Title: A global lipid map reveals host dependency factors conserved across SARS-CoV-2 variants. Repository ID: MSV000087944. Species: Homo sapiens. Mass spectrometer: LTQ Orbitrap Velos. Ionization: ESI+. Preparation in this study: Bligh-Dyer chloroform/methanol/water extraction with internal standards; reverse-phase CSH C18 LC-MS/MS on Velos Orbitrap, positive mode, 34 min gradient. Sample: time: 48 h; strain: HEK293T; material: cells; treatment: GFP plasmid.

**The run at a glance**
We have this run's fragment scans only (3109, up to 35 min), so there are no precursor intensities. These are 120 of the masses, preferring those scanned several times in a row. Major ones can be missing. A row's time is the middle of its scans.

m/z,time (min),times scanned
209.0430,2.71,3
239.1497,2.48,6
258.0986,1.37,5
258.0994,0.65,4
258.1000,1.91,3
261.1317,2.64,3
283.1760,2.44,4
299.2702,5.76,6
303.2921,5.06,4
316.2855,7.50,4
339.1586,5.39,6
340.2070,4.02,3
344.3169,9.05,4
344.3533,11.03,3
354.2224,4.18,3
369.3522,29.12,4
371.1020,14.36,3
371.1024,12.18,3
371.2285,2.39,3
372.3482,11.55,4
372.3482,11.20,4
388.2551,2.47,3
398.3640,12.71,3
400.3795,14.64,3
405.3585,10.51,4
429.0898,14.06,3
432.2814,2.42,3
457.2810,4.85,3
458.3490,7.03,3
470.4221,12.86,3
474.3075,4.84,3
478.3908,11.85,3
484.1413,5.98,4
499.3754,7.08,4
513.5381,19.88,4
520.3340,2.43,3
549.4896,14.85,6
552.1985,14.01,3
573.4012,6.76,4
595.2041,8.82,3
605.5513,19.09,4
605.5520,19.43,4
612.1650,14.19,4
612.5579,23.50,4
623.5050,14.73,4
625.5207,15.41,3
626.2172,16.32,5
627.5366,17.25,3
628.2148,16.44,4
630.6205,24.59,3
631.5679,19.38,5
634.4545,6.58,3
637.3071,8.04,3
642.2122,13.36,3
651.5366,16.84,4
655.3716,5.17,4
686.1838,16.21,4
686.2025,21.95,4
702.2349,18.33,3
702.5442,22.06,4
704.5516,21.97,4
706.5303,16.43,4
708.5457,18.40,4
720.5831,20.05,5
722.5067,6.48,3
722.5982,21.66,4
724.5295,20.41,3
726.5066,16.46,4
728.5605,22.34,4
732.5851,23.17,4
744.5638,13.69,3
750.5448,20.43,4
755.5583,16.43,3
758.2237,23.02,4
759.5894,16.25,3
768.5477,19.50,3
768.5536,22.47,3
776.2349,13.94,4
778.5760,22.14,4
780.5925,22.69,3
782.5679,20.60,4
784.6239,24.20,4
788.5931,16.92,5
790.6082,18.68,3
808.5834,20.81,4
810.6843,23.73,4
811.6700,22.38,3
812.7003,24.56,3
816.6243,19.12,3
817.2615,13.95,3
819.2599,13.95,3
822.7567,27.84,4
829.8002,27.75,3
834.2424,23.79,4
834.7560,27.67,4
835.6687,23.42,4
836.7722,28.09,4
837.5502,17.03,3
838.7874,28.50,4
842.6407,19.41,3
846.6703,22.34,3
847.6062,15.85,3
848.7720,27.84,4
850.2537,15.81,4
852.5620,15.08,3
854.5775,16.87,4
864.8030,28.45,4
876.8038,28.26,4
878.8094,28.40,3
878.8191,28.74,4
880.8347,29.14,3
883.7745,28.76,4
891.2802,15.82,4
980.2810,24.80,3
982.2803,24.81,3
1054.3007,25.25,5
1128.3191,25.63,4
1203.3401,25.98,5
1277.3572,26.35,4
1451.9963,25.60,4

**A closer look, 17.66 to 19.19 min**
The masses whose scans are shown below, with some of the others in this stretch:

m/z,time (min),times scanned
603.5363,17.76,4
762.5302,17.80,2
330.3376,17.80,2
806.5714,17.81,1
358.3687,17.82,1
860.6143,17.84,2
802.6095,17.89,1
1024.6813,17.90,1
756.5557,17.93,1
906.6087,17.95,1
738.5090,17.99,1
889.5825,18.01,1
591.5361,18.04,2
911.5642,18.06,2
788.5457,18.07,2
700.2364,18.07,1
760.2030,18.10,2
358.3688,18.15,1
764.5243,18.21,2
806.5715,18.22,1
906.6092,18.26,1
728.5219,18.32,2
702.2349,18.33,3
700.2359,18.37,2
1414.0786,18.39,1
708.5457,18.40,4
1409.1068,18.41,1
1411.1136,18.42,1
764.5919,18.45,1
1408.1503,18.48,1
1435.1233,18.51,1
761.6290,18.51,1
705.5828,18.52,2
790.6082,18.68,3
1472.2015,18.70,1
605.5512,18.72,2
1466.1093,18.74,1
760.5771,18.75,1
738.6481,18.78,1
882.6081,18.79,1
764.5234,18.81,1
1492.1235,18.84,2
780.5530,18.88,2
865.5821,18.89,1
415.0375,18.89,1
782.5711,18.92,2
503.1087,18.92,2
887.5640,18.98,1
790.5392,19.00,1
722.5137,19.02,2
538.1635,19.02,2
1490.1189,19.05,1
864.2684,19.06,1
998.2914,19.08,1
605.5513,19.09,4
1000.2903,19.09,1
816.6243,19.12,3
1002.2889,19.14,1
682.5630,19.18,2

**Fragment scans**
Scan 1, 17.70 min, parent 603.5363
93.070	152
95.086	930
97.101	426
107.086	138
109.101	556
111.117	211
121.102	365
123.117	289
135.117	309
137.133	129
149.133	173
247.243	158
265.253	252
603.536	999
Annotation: Ion formula C39H71O4+; adduct and structure open. (p = 1.00).
Assigned peaks: 603.536: precursor | 265.253: C18H33O+ | 247.243: C18H31+ | 149.133: C11H17+ | 137.133: C10H17+ | 135.117: C10H15+ | 123.117: C9H15+ | 121.102: C9H13+ | 111.117: C8H15+ | 109.101: C8H13+ | 107.086: C8H11+ | 97.101: C7H13+ | 95.086: C7H11+ | 93.070: C7H9+

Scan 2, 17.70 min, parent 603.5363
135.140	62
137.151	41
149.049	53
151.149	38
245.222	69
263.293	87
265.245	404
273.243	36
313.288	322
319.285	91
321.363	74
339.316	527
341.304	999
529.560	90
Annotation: Ion formula probably C39H71O4+.

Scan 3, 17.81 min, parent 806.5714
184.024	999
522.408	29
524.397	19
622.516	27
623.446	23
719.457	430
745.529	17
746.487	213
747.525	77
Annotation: A weak lead: PC 38:6, C46H80NO8P, [M+H]+. A better scan would help confirm this. (p = 0.67).
Assigned peaks: 184.024: C7H6NO5+

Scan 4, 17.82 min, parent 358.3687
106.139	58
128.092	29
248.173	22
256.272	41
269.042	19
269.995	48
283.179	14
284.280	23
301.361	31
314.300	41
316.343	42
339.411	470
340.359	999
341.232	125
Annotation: Ion formula C22H48NO2+; adduct and structure open. (p = 0.91).
Possible structures (probability): behenic-acid, CCCCCCCCCCCCCCCCCCCCCC(=O)O as [M+NH4]+ 0.09 | Stearyldiethanolamine, CCCCCCCCCCCCCCCCCCN(CCO)CCO as [M+H]+ 0.03 | other 0.88
Assigned peaks: 340.359: C22H46NO+ loss of H2O

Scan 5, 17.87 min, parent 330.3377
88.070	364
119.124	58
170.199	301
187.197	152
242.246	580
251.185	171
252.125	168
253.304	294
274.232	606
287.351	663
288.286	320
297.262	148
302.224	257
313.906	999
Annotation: Ion formula probably C20H44NO2+. Much of the strong signal is not assigned to this ion.

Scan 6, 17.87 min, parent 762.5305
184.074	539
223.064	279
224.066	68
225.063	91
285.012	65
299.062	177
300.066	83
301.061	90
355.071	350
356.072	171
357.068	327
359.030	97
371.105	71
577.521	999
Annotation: Lipid: PS 34:1 (C40H76NO10P, [M+H]+). Sum composition; the individual chains are not resolved.
Assigned peaks: 577.521: C37H69O4+ | 223.064: C14H9NO2+•

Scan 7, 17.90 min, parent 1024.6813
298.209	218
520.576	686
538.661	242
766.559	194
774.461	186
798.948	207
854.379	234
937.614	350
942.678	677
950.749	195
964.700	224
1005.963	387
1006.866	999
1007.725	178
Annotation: Ion formula probably C52H98NO18+. A better scan would help confirm this.

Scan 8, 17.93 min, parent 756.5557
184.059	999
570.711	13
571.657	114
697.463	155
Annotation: Ion formula probably C42H79NO8P+.

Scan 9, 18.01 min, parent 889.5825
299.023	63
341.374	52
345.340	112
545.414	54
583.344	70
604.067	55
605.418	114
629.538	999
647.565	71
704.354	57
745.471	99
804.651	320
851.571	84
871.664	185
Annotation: A weak lead: PI 38:3, C47H85O13P, [M+H]+. A better scan would help confirm this. (p = 0.69).
Assigned peaks: 647.565: C41H75O5+ | 629.538: C37H73O7+ | 605.418: C32H62O8P+ | 545.414: C34H58O3P+

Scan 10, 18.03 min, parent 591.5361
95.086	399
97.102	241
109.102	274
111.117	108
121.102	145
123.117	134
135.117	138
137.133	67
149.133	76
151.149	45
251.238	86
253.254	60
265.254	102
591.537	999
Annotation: Ion formula C38H71O4+; adduct and structure open. (p = 1.00). Likely class: Glycerolipids.
Assigned peaks: 591.537: precursor | 265.254: C18H33O+ | 253.254: C17H33O+ | 251.238: C17H31O+ | 151.149: C11H19+ | 149.133: C11H17+ | 137.133: C10H17+ | 135.117: C10H15+ | 123.117: C9H15+ | 121.102: C9H13+ | 111.117: C8H15+ | 109.102: C8H13+ | 97.102: C7H13+ | 95.086: C7H11+

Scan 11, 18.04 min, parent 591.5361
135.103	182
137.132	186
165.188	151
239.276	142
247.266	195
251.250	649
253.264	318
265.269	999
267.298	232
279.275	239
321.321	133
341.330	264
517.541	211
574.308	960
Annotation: Ion formula probably C38H71O4+. Much of the strong signal is not assigned to this ion.

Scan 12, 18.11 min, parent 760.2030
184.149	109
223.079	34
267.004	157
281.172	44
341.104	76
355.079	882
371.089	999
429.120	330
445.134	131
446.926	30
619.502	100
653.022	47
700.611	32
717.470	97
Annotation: Reads as siloxane background ion. A better scan would help confirm this. (p = 0.93)

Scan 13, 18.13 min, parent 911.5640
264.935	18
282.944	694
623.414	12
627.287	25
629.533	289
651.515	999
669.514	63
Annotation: Elutes with scan 9, and the two masses fit one molecule, C47H85O13P, as [M+H]+ there and [M+Na]+ here. The ion is then C47H85NaO13P+.
Assigned peaks: 629.533: C44H69O2+

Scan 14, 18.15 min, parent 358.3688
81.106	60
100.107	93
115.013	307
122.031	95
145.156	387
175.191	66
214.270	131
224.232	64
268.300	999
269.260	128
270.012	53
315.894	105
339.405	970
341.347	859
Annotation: Ion formula C22H48NO2+; adduct and structure open. Much of the strong signal is not assigned to this ion.

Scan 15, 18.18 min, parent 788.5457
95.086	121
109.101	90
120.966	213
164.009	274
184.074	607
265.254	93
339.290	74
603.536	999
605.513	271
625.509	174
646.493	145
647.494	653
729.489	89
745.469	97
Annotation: C42H79NO10P+; most likely C42H78NO10P as [M+H]+. No structure assigned. (p = 0.97). Likely class: Glycerophospholipids.
Assigned peaks: 625.509: C40H67NO4+• | 603.536: C39H71O4+ | 339.290: C21H39O3+ | 265.254: C18H33O+ | 184.074: C5H15NO4P+ | 109.101: C8H13+ | 95.086: C7H11+

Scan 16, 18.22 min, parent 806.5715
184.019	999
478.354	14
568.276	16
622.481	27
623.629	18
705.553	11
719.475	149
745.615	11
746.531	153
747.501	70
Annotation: Ion formula probably C46H81NO8P+. A better scan would help confirm this. Much of the strong signal is not assigned to this ion.

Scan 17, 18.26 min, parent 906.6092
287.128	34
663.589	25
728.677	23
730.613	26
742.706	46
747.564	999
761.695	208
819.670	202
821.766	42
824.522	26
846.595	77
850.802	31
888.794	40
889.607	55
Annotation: Ion formula probably C47H89NO13P+. A better scan would help confirm this.

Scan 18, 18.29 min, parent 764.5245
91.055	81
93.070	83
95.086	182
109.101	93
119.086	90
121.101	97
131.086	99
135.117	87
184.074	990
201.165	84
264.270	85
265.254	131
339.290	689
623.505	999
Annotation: Ion formula C43H75NO8P+; adduct and structure open. (p = 0.99).
Assigned peaks: 623.505: C41H67O4+ | 339.290: C21H39O3+ | 265.254: C18H33O+ | 264.270: C18H34N+ | 201.165: C15H21+ | 184.074: C5H15NO4P+ | 135.117: C10H15+ | 131.086: C10H11+ | 121.101: C9H13+ | 119.086: C9H11+ | 109.101: C8H13+ | 95.086: C7H11+ | 93.070: C7H9+ | 91.055: C7H7+

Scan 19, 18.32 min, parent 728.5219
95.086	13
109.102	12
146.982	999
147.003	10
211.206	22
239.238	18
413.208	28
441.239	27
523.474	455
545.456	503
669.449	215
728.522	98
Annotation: C38H76NNaO8P+; most likely C38H76NO8P as [M+Na]+. No structure assigned. (p = 0.90). Likely class: Glycerophospholipids.
Assigned peaks: 728.522: precursor | 669.449: C35H67NaO8P+ loss of C3H9N | 545.456: C33H62NaO4+ | 523.474: C33H63O4+ | 146.982: C2H5NaO4P+

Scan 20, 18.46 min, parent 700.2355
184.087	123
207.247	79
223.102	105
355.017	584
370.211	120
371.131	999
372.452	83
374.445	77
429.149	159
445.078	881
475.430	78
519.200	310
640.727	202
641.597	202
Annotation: Reads as siloxane background ion. A better scan would help confirm this. (p = 0.93)

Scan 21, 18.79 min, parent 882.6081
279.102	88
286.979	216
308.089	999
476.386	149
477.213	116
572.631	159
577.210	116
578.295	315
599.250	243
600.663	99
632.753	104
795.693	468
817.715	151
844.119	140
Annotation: Ion formula probably C45H89NO13P+. Another ion of the same compound would help confirm this.

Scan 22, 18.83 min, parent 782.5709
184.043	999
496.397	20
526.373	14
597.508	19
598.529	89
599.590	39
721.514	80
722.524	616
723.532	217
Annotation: Ion formula probably C44H81NO8P+. (p = 0.86). Likely class: Glycerophospholipids.
Assigned peaks: 723.532: C42H76O7P+ loss of C2H5NO | 722.524: C42H75O7P+•

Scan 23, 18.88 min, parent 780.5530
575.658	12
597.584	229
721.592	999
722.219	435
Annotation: Ion formula C42H80NNaO8P+; adduct and structure open. A better scan would help confirm this. Much of the strong signal is not assigned to this ion.

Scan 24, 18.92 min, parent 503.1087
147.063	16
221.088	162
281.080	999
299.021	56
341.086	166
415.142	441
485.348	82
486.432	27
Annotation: Reads as siloxane background ion. A better scan would help confirm this. (p = 0.93)

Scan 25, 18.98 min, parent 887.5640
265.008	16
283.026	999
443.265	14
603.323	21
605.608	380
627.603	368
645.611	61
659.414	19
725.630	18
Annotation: Ion formula probably C45H85NaO13P+.

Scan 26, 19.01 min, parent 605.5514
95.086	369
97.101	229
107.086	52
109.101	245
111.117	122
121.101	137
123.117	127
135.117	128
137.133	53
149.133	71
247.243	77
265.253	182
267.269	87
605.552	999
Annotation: Ion formula C39H73O4+; adduct and structure open. (p = 1.00). Likely class: Glycerolipids.
Assigned peaks: 605.552: precursor | 267.269: C18H35O+ | 265.253: C18H33O+ | 247.243: C18H31+ | 149.133: C11H17+ | 137.133: C10H17+ | 135.117: C10H15+ | 123.117: C9H15+ | 121.101: C9H13+ | 111.117: C8H15+ | 109.101: C8H13+ | 107.086: C8H11+ | 97.101: C7H13+ | 95.086: C7H11+

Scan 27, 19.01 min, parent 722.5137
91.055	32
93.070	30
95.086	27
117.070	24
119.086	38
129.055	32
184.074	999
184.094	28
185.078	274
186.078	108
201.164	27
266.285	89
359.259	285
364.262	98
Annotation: Ion formula C41H73NO7P+; adduct and structure open. (p = 0.99). Likely class: Glycerophospholipids.
Assigned peaks: 364.262: C18H39NO4P+ | 359.259: C23H35O3+ | 266.285: C18H36N+ | 184.074: C5H15NO4P+

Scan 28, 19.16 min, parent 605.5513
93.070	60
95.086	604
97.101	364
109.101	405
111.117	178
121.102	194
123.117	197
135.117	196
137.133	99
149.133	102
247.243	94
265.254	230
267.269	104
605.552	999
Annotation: Ion formula C39H73O4+; adduct and structure open. (p = 0.96).
Assigned peaks: 605.552: precursor | 267.269: C18H35O+ | 265.254: C18H33O+ | 247.243: C18H31+ | 149.133: C11H17+ | 137.133: C10H17+ | 135.117: C10H15+ | 123.117: C9H15+ | 121.102: C9H13+ | 111.117: C8H15+ | 109.101: C8H13+ | 97.101: C7H13+ | 95.086: C7H11+ | 93.070: C7H9+

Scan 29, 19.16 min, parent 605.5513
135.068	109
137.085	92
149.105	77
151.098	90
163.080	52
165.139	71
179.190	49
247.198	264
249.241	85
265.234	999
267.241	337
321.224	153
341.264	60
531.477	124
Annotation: Ion formula probably C39H73O4+. A better scan would help confirm this. Much of the strong signal is not assigned to this ion.

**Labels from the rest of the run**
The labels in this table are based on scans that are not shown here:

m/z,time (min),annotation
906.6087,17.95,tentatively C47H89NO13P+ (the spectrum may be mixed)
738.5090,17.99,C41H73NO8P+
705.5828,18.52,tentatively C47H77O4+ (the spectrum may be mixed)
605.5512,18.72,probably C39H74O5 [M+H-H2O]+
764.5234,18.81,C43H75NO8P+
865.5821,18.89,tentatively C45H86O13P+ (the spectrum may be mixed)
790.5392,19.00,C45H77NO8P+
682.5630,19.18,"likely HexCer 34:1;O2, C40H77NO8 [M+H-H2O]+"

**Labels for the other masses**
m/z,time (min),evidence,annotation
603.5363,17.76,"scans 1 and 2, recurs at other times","C39H71O4+ (perhaps background, or a peak's tail)"
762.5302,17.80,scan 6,"PS 34:1, C40H76NO10P [M+H]+"
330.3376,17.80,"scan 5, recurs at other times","tentatively C20H44NO2+ (the spectrum may be mixed) (perhaps background, or a peak's tail)"
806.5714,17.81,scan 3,"tentatively PC 38:6, C46H80NO8P [M+H]+"
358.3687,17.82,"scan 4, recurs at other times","C22H48NO2+ (perhaps background, or a peak's tail)"
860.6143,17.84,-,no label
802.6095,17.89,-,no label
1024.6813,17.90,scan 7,tentatively C52H98NO18+
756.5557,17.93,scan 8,tentatively C42H79NO8P+
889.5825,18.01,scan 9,"tentatively PI 38:3, C47H85O13P [M+H]+"
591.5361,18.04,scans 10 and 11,C38H71O4+
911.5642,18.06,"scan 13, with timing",probably [M+Na]+ of the molecule that gives 889.5825 (tentatively PI 38:3)
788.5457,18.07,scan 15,probably C42H78NO10P [M+H]+
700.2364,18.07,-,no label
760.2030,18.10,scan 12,probably a siloxane background ion
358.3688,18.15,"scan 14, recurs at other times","probably C22H48NO2+ (the spectrum may be mixed) (perhaps background, or a peak's tail)"
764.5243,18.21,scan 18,C43H75NO8P+
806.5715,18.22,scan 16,tentatively C46H81NO8P+ (the spectrum may be mixed)
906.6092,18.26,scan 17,tentatively C47H89NO13P+
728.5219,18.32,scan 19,probably C38H76NO8P [M+Na]+
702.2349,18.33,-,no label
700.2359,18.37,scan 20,probably a siloxane background ion
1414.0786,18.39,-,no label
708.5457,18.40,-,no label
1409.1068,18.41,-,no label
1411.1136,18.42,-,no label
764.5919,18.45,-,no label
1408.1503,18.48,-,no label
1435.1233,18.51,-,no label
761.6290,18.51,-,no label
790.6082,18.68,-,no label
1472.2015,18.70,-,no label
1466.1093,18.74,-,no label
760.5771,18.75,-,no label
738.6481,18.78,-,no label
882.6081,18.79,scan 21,tentatively C45H89NO13P+
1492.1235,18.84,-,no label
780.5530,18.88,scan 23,probably C42H80NNaO8P+ (the spectrum may be mixed)
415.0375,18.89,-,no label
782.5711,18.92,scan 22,tentatively C44H81NO8P+
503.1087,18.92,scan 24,probably a siloxane background ion
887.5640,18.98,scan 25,tentatively C45H85NaO13P+
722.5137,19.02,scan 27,C41H73NO7P+
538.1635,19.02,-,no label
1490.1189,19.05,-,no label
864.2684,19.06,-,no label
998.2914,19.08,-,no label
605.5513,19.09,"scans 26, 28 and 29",C39H73O4+
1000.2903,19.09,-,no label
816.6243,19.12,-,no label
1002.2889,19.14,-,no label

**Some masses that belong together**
- At 18.01 min, 2 masses probably come from one molecule, tentatively PI 38:3 (C47H85O13P): 889.5825 [M+H]+ and 911.5642 [M+Na]+.